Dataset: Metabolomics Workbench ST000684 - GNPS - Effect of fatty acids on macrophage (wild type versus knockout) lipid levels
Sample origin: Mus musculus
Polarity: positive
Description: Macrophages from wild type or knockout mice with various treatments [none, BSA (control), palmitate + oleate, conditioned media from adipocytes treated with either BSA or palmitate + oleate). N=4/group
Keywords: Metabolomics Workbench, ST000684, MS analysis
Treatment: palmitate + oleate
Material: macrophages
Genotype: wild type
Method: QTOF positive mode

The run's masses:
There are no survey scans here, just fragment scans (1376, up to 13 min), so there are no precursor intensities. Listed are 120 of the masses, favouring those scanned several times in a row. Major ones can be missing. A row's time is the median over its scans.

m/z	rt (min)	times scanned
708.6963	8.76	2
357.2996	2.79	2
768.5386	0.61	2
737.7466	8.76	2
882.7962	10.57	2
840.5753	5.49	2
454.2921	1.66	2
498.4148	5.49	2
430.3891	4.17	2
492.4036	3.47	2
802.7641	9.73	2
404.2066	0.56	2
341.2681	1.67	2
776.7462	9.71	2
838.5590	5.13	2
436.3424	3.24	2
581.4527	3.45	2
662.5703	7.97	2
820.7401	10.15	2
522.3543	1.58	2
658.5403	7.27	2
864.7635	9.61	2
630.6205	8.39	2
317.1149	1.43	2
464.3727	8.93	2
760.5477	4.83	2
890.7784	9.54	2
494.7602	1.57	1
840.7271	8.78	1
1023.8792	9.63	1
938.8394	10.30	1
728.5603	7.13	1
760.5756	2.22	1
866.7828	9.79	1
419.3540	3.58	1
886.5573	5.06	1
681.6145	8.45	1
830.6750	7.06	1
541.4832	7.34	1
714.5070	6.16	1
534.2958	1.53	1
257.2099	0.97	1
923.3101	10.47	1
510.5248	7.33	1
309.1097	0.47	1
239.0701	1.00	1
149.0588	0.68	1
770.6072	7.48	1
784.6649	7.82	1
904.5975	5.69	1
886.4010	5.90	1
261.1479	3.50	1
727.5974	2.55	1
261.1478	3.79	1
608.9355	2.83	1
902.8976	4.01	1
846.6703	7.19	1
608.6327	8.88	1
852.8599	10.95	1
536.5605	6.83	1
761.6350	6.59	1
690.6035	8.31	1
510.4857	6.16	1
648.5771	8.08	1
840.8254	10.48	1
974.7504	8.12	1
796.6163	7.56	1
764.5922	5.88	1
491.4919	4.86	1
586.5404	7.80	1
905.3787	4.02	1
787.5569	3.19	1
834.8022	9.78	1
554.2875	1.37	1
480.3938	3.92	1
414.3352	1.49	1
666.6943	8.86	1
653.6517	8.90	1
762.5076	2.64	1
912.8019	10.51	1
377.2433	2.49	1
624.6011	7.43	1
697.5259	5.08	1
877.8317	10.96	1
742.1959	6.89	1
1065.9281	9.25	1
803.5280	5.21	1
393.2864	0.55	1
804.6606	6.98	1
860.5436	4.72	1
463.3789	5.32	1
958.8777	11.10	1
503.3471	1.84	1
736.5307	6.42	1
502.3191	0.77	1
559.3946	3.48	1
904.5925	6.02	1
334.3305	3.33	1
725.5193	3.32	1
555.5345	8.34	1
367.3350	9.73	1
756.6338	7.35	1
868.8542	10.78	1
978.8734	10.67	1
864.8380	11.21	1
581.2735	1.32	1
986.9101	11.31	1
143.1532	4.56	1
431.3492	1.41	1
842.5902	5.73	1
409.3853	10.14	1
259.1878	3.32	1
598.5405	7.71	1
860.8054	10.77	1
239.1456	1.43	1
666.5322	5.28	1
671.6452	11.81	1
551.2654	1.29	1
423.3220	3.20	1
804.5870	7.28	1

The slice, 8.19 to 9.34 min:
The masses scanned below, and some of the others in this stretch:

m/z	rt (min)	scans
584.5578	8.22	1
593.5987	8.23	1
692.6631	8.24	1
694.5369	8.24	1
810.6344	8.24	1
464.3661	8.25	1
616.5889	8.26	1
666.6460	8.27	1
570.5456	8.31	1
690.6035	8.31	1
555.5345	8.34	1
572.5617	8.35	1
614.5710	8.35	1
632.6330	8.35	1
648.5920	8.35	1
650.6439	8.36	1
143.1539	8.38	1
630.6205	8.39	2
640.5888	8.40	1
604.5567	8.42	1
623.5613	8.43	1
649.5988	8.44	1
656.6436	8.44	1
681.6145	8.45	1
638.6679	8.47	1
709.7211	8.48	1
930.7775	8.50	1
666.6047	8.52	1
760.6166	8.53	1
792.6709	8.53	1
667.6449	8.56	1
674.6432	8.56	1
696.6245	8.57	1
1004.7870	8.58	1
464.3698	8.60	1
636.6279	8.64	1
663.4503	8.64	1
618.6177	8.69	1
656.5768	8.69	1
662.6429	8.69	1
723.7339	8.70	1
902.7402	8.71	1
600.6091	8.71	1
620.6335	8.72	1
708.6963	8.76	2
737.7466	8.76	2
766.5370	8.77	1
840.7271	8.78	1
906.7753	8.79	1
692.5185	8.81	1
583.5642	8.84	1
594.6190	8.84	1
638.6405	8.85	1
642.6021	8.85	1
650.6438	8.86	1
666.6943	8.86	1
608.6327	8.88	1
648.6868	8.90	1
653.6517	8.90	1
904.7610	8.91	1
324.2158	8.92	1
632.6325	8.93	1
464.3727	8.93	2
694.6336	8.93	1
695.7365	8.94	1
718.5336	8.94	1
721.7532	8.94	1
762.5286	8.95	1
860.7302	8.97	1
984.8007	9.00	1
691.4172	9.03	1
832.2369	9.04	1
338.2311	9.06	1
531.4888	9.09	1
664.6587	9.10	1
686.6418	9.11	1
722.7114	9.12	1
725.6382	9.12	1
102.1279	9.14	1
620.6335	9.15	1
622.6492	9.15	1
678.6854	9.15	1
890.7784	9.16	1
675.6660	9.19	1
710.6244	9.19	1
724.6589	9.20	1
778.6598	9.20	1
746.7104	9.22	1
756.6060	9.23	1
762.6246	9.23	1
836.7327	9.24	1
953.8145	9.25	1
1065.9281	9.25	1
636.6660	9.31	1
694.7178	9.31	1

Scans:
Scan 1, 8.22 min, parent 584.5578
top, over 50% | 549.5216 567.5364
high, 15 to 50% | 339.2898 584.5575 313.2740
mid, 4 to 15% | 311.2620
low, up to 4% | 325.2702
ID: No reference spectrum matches. Formula candidates: C36H74NO4+, score 0.40. Neutral losses: H2O + NH3 to 549.5216.

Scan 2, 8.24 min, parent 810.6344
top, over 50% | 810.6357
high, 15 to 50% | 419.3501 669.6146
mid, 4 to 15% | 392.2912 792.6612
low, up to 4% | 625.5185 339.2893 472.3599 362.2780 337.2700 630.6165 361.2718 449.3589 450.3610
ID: Tentatively the lipid PE O-42:4 (C47H88NO7P, [M+H]+). Estimated probability 0.59.
Peak formulas, by exact mass: 810.6357: C47H89NO7P+ (precursor); 669.6146: C45H81O3+; 630.6165: C42H80NO2+; 449.3589: C28H49O4+; 419.3501: C27H47O3+; 392.2912: C20H43NO4P+; 361.2718: C23H37O3+; 339.2893: C21H39O3+

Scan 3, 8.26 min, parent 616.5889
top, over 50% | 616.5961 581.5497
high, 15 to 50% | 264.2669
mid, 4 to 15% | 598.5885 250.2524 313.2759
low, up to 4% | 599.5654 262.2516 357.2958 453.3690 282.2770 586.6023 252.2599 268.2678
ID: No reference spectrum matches. Formula candidates: C37H78NO5+, score 0.88. Top candidate: [M+NH4]+ of C37H74O5. Assuming C37H78NO5+: peaks explained: 581.5497 C37H73O4+, 264.2669 C18H34N+, 250.2524 C17H32N+. Neutral losses: H2O + NH3 to 581.5497.

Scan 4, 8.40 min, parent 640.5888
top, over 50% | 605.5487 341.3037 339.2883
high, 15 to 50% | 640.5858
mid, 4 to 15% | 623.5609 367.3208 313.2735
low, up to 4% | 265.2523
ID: DG 18:0_18:1, C39H74O5, [M+NH4]+; diacylglycerol by its class-specific fragments.
Peak formulas, by exact mass: 640.5858: C39H78NO5+ (precursor); 623.5609: C39H75O5+; 605.5487: C39H73O4+; 367.3208: C23H43O3+; 341.3037: C21H41O3+; 339.2883: C21H39O3+; 313.2735: C19H37O3+

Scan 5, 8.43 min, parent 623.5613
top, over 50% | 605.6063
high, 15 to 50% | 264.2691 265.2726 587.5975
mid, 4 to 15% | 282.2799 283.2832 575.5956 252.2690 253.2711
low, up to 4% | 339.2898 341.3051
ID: Elutes with scan 4, and the two masses fit one molecule, C39H74O5, as [M+NH4]+ there and [M+H]+ here. The ion is then C39H75O5+.

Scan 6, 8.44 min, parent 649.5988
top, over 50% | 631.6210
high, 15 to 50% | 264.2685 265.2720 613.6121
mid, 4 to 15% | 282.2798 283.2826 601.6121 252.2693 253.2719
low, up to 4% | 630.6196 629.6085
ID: Best ion formula, uncertain: C41H78NO4+. The selected precursor is its M+1 isotope peak.

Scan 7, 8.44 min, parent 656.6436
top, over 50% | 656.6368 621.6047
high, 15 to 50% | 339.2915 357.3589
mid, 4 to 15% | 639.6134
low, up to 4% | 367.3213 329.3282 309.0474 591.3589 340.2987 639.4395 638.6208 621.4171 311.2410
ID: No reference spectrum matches. No confident formula. Neutral losses: NH3 to 639.6134, H2O + NH3 to 621.6047.

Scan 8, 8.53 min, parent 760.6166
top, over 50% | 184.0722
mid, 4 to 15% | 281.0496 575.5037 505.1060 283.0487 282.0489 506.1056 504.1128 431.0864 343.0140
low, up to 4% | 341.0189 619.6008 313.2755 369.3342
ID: Ion C43H87NO7P+, likely [M+H]+ of C43H86NO7P; structure open. A better scan would help confirm this. Estimated probability 0.71.
Peak formulas, by exact mass: 184.0722: C5H15NO4P+

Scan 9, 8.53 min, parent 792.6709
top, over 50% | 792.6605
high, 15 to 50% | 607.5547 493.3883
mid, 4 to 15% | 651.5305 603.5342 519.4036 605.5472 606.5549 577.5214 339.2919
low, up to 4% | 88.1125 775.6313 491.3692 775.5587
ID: Best ion formula, uncertain: C48H90NO7+. Estimated probability 0.60.
Peak formulas, by exact mass: 792.6605: C48H90NO7+ (precursor); 605.5472: C39H73O4+; 603.5342: C39H71O4+; 577.5214: C37H69O4+; 519.4036: C32H55O5+; 493.3883: C30H53O5+; 491.3692: C30H51O5+; 339.2919: C24H37N+•

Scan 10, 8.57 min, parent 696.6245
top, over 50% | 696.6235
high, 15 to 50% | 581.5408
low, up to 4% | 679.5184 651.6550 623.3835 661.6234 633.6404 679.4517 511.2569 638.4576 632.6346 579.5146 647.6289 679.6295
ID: The ion is C44H83NNaO3+. Another ion of the same compound would help confirm this.

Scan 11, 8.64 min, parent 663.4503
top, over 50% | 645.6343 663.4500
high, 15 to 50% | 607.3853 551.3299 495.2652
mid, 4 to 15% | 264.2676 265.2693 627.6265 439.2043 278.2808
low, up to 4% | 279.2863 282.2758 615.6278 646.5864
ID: Best ion formula, uncertain: C42H64O4P+. A better scan would help confirm this.

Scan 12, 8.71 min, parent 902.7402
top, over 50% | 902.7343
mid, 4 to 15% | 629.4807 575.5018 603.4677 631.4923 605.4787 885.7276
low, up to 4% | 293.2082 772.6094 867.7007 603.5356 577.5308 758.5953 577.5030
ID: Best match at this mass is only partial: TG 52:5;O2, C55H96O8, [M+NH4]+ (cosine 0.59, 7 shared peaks). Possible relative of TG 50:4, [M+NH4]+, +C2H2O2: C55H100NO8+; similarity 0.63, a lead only. No confident formula. Neutral losses: H2O + NH3 to 867.7007.

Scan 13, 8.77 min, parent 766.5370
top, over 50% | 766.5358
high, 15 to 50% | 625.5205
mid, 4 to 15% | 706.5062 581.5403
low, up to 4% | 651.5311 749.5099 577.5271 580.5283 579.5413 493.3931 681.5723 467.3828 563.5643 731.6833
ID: Best ion formula, uncertain: C43H77NO8P+. A better scan would help confirm this. Estimated probability 0.82.
Possible structures for C43H76NO8P [M+H]+ (probability): 0.09 CCCCCC=CCC=CCC=CCC=CCCCC(=O)OCC(O)COP(=O)(O)OCCNC(=O)CCCCCCCC=CCCCCCCCC; 0.06 CCC=CCC=CCC=CCC=CCCCCCCC(=O)OCC(O)COP(=O)(O)OCCNC(=O)CCCCCCCCCC=CCCCCCC; 0.06 CCCCCC=CCC=CCC=CCC=CCCCC(=O)OCC(O)COP(=O)(O)OCCNC(=O)CCCCCCCCCC=CCCCCCC; 0.06 CCC=CCC=CCC=CCC=CCCCCCCC(=O)OCC(O)COP(=O)(O)OCCNC(=O)CCCCCCCC=CCCCCCCCC; 0.73 other
Peak formulas, by exact mass: 766.5358: C43H77NO8P+ (precursor); 749.5099: C43H74O8P+; 651.5311: C39H74NO4P+•; 625.5205: C41H69O4+; 580.5283: C36H70NO4+; 467.3828: C25H56O5P+

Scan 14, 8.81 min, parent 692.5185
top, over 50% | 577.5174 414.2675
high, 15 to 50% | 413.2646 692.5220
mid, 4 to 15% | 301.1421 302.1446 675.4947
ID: Best ion formula, uncertain: C37H75NO8P+. Estimated probability 0.82. Class: Glycerophospholipids.
Peak formulas, by exact mass: 692.5220: C37H75NO8P+ (precursor); 675.4947: C37H72O8P+; 413.2646: C19H42O7P+

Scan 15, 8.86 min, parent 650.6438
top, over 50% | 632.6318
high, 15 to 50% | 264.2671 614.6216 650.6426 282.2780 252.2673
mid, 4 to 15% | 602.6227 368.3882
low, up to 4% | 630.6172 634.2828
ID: ceramide; Cer 18:1;O2/24:0; C42H83NO3; [M+H]+. Double-bond positions are not determined.
Peak formulas, by exact mass: 650.6426: C42H84NO3+ (precursor); 632.6318: C42H82NO2+; 614.6216: C42H80NO+; 602.6227: C41H80NO+; 368.3882: C24H50NO+; 282.2780: C18H36NO+; 264.2671: C18H34N+; 252.2673: C17H34N+

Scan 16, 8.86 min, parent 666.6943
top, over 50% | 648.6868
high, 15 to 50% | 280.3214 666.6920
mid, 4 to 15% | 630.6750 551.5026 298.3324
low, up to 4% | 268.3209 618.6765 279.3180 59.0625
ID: Reads as inorganic or metal-containing ion. A better scan would help confirm this. Estimated probability 0.57.

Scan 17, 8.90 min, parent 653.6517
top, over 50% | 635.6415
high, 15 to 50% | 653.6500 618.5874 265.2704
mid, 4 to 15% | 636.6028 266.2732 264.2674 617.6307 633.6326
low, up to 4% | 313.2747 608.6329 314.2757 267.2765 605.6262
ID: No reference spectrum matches. Formula candidates: C41H85N2O3+, score 0.76. Top candidate: [M+H]+ of C41H84N2O3. Assuming C41H85N2O3+: assigned product ions: 635.6415 C41H83N2O2+, 617.6307 C41H81N2O+, 264.2674 C18H34N+. Neutral losses: H2O to 635.6415.

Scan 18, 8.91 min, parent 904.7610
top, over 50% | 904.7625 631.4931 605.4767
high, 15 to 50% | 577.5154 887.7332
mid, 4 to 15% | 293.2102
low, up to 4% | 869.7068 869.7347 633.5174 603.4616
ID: Tentative: TG 52:4;O2 (C55H98O8, [M+NH4]+). Sum composition; the individual chains are not resolved. Belongs to triacylglycerol.
Peak formulas, by exact mass: 904.7625: C55H102NO8+ (precursor); 887.7332: C55H99O8+; 631.4931: C39H67O6+; 605.4767: C37H65O6+; 603.4616: C37H63O6+; 577.5154: C37H69O4+; 293.2102: C18H29O3+

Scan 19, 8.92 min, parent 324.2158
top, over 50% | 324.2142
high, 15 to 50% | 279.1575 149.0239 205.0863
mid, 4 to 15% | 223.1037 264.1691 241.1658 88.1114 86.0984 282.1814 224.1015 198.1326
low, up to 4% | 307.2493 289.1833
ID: Best ion formula, uncertain: C18H30NO4+. A better scan would help confirm this. Estimated probability 0.84.
Possible structures for C18H26O4 [M+NH4]+ (probability): 0.07 Dipentyl phthalate, CCCCCOC(=O)c1ccccc1C(=O)OCCCCC; 0.03 1-O-butyl 4-O-hexyl benzene-1,4-dicarboxylate, CCCCCCOC(=O)c1ccc(C(=O)OCCCC)cc1; 0.90 other
Peak formulas, by exact mass: 324.2142: C18H30NO4+ (precursor); 282.1814: C16H26O4+•; 279.1575: C16H23O4+; 149.0239: C8H5O3+; 88.1114: C5H14N+

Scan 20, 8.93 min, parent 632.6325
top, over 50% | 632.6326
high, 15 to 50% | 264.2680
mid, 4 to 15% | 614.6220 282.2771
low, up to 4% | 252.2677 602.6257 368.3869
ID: Appears at about the same time as scan 15, and the two masses fit one molecule, C42H83NO3, as [M+H]+ there and [M+H-H2O]+ here. So this ion is probably C42H82NO2+.
Peak formulas, by exact mass: 632.6326: C42H82NO2+ (precursor); 614.6220: C42H80NO+; 602.6257: C41H80NO+; 282.2771: C18H36NO+; 264.2680: C18H34N+; 252.2677: C17H34N+

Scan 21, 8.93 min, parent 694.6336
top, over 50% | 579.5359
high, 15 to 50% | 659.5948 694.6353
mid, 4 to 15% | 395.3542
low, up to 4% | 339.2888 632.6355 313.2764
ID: The ion is C43H84NO5+. Estimated probability 0.97. Class: Glycerolipids.
Peak formulas, by exact mass: 694.6353: C43H84NO5+ (precursor); 659.5948: C43H79O4+

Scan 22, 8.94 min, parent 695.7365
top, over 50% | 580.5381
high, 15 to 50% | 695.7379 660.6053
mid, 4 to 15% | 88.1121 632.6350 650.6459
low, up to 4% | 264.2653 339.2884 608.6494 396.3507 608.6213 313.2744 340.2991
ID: Reads as inorganic or metal-containing ion. Estimated probability 0.80.

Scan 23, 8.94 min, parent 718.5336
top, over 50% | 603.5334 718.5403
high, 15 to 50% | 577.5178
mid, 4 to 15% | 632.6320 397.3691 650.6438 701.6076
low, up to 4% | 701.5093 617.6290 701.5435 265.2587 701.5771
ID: The ion is C39H77NO8P+. Estimated probability 0.99. Class: Glycerophospholipids.
Peak formulas, by exact mass: 718.5403: C39H77NO8P+ (precursor); 577.5178: C37H69O4+; 397.3691: C25H49O3+

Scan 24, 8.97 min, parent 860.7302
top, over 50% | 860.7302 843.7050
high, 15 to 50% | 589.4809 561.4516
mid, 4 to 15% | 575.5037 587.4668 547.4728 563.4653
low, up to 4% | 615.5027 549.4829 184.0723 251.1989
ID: Best ion formula, uncertain: C53H98NO7+.
Peak formulas, by exact mass: 860.7302: C53H98NO7+ (precursor); 843.7050: C53H95O7+; 589.4809: C37H65O5+; 587.4668: C37H63O5+; 575.5037: C37H67O4+; 563.4653: C35H63O5+; 561.4516: C35H61O5+; 547.4728: C35H63O4+

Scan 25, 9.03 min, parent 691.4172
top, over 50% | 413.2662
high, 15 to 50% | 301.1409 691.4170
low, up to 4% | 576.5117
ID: Best ion formula, uncertain: C40H60NaO8+. Estimated probability 0.59.

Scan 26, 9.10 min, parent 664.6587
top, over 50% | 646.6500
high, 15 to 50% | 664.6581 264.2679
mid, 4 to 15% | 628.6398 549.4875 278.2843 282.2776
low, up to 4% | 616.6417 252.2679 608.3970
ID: ceramide; Cer 18:1;O2/25:0; C43H85NO3; [M+H]+. Double-bond positions are not determined.
Peak formulas, by exact mass: 664.6581: C43H86NO3+ (precursor); 646.6500: C43H84NO2+; 628.6398: C43H82NO+; 282.2776: C18H36NO+; 278.2843: C19H36N+; 264.2679: C18H34N+

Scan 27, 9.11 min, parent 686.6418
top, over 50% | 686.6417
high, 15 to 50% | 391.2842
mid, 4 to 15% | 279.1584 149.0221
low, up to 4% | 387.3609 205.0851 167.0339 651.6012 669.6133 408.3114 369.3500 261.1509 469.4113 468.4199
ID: Elutes with scan 26, and together they fit one molecule, C43H85NO3, as [M+H]+ there and [M+Na]+ here. That would make the ion C43H85NNaO3+.

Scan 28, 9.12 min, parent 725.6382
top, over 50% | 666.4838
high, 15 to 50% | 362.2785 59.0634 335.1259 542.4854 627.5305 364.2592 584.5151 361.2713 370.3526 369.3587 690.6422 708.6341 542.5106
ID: Best ion formula, uncertain: C43H85N2O6+. Another ion of the same compound would help confirm this.

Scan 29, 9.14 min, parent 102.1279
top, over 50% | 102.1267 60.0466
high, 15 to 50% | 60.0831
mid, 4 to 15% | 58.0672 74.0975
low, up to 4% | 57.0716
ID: Best ion formula, uncertain: C6H16N+.

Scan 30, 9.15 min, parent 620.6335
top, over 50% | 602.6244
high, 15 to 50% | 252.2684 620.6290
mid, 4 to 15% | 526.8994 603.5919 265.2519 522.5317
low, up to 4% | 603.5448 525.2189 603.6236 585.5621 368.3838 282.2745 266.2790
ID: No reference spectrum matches. Formula candidates: C41H82NO2+, score 0.93. Assuming C41H82NO2+: peaks explained: 602.6244 C41H80NO+, 265.2519 C18H33O+, 252.2684 C17H34N+.

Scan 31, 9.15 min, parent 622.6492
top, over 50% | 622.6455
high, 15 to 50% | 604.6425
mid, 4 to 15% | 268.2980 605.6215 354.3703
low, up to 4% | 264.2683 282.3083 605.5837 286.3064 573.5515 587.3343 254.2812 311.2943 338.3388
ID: Best ion formula, uncertain: C41H84NO2+. A better scan would help confirm this.

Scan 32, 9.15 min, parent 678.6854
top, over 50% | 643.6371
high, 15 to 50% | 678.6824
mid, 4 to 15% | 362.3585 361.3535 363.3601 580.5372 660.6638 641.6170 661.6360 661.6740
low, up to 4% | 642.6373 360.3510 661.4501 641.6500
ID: Reads as inorganic or metal-containing ion. A better scan would help confirm this. Estimated probability 0.78.

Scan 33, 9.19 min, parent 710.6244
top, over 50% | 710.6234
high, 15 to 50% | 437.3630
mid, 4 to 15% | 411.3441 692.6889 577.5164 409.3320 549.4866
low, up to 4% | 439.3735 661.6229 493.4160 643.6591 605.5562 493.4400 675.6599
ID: Ion C43H84NO6+, likely [M+NH4]+ of C43H80O6; structure open. Estimated probability 0.93. Class: Glycerolipids.
Peak formulas, by exact mass: 710.6234: C43H84NO6+ (precursor); 577.5164: C37H69O4+; 549.4866: C35H65O4+; 437.3630: C27H49O4+; 411.3441: C25H47O4+; 409.3320: C25H45O4+

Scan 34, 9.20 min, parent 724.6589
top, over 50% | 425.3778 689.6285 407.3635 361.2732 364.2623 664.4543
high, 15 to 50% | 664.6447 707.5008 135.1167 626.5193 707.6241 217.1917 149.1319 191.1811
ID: Best ion formula, uncertain: C48H86NO3+. A better scan would help confirm this.

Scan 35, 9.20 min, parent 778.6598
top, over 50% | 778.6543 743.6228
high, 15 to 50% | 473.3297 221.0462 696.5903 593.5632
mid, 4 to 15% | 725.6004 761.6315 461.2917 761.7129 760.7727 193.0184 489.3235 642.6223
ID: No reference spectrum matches. No confident formula. Neutral losses: NH3 to 761.6315, H2O + NH3 to 743.6228.

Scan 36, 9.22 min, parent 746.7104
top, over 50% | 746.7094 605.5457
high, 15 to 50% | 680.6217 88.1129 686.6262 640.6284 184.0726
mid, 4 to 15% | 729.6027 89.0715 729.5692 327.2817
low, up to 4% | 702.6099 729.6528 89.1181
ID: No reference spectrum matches. No confident formula. Small ions: 89.0715 C3H9N2O+, 88.1129 C5H14N+.

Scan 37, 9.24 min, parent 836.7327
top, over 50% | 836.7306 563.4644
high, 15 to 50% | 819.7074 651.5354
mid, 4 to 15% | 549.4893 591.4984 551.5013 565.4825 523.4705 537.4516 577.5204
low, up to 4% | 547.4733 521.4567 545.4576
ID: Ion C51H98NO7+, likely [M+NH4]+ of C51H94O7; structure open. Estimated probability 0.95. Class: Glycerolipids.
Peak formulas, by exact mass: 836.7306: C51H98NO7+ (precursor); 819.7074: C51H95O7+; 591.4984: C37H67O5+; 577.5204: C37H69O4+; 565.4825: C35H65O5+; 563.4644: C35H63O5+; 551.5013: C35H67O4+; 549.4893: C35H65O4+; 547.4733: C35H63O4+; 537.4516: C33H61O5+; 523.4705: C33H63O4+; 521.4567: C33H61O4+

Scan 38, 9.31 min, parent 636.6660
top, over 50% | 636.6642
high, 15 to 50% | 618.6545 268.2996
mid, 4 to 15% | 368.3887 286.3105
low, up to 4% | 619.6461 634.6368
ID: The ion is C42H86NO2+. Estimated probability 1.00.
Peak formulas, by exact mass: 636.6642: C42H86NO2+ (precursor); 618.6545: C42H84NO+; 368.3887: C24H50NO+; 286.3105: C18H40NO+; 268.2996: C18H38N+

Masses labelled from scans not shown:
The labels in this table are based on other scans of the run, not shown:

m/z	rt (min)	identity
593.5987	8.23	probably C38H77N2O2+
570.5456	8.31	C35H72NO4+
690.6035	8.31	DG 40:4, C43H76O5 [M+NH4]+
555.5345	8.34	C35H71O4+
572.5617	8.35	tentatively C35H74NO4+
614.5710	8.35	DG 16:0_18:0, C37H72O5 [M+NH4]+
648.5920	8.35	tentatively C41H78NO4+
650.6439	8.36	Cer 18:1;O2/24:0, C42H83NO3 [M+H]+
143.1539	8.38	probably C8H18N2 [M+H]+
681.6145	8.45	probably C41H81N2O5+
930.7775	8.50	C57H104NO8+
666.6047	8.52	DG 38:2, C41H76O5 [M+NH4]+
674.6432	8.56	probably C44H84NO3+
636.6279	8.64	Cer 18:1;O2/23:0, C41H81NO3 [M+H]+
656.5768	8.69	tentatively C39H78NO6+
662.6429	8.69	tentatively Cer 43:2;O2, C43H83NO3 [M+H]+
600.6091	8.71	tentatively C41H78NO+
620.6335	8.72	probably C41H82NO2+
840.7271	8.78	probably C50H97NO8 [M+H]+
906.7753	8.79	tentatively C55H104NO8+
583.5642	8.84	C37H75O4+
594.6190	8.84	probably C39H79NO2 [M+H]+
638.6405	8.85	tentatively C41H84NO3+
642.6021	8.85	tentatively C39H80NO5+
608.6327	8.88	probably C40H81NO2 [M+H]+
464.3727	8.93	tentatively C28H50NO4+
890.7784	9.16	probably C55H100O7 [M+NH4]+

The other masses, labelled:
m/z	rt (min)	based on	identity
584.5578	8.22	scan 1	unknown
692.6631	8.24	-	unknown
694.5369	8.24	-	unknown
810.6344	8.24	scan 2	tentatively PE O-42:4, C47H88NO7P [M+H]+
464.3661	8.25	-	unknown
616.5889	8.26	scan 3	unknown
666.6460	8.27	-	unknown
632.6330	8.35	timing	probably [M+H-H2O]+ of the molecule that gives 650.6439 (Cer 18:1;O2/24:0)
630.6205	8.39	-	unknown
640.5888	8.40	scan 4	DG 18:0_18:1, C39H74O5 [M+NH4]+
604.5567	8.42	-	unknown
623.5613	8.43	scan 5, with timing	probably [M+H]+ of the molecule that gives 640.5888 (DG 18:0_18:1)
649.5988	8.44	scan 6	perhaps an isotope peak of C41H78NO4+
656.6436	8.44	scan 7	unknown
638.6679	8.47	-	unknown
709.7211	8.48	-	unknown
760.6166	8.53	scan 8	probably C43H86NO7P [M+H]+
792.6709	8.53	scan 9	tentatively C48H90NO7+
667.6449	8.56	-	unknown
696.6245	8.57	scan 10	probably C44H83NNaO3+
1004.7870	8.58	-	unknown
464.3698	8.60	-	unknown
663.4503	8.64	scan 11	tentatively C42H64O4P+
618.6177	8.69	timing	probably [M+H-H2O]+ of the molecule that gives 636.6279 (Cer 18:1;O2/23:0)
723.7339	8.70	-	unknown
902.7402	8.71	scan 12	unknown
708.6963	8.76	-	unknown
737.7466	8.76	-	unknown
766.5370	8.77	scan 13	tentatively C43H77NO8P+
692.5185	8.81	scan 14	tentatively C37H75NO8P+
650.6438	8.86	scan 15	Cer 18:1;O2/24:0, C42H83NO3 [M+H]+
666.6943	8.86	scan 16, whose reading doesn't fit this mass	unknown
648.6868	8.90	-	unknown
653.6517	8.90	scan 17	unknown
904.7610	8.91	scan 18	tentatively TG 52:4;O2 or an isomer, C55H98O8 [M+NH4]+
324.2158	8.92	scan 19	tentatively C18H30NO4+
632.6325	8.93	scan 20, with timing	probably [M+H-H2O]+ of the molecule that gives 650.6438 (Cer 18:1;O2/24:0)
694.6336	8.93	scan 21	C43H84NO5+
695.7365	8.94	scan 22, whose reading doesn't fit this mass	unknown
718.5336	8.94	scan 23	C39H77NO8P+
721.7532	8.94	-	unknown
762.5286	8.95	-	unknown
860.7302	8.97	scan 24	tentatively C53H98NO7+
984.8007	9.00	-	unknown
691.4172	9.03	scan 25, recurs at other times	tentatively C40H60NaO8+ (perhaps background, or a peak's tail)
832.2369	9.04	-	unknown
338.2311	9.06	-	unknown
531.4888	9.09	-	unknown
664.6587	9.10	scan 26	Cer 18:1;O2/25:0, C43H85NO3 [M+H]+
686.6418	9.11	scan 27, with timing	probably [M+Na]+ of the molecule that gives 664.6587 (Cer 18:1;O2/25:0)
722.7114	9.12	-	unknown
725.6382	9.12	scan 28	tentatively C43H85N2O6+
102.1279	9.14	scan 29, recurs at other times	tentatively C6H16N+ (perhaps background, or a peak's tail)
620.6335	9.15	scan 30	unknown
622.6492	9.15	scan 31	tentatively C41H84NO2+
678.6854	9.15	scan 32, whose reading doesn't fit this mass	unknown
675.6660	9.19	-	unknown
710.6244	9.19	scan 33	probably C43H80O6 [M+NH4]+
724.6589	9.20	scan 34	tentatively C48H86NO3+
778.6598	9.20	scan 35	unknown
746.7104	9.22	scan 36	unknown
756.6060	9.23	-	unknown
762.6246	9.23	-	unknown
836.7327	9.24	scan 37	probably C51H94O7 [M+NH4]+
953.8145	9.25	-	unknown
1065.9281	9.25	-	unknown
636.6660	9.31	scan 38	C42H86NO2+
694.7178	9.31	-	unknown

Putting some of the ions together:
- At 8.36 min, 2 masses probably come from one molecule, Cer 18:1;O2/24:0 (C42H83NO3): 650.6439 [M+H]+ and 632.6330 [M+H-H2O]+.
- At 8.40 min, 2 masses probably come from one molecule, DG 18:0_18:1 (C39H74O5): 640.5888 [M+NH4]+ and 623.5613 [M+H]+.
- At 8.64 min, 2 masses probably come from one molecule, Cer 18:1;O2/23:0 (C41H81NO3): 636.6279 [M+H]+ and 618.6177 [M+H-H2O]+.
- At 8.86 min, 2 masses probably come from one molecule, Cer 18:1;O2/24:0 (C42H83NO3): 650.6438 [M+H]+ and 632.6325 [M+H-H2O]+.
- At 9.10 min, 2 masses probably come from one molecule, Cer 18:1;O2/25:0 (C43H85NO3): 664.6587 [M+H]+ and 686.6418 [M+Na]+.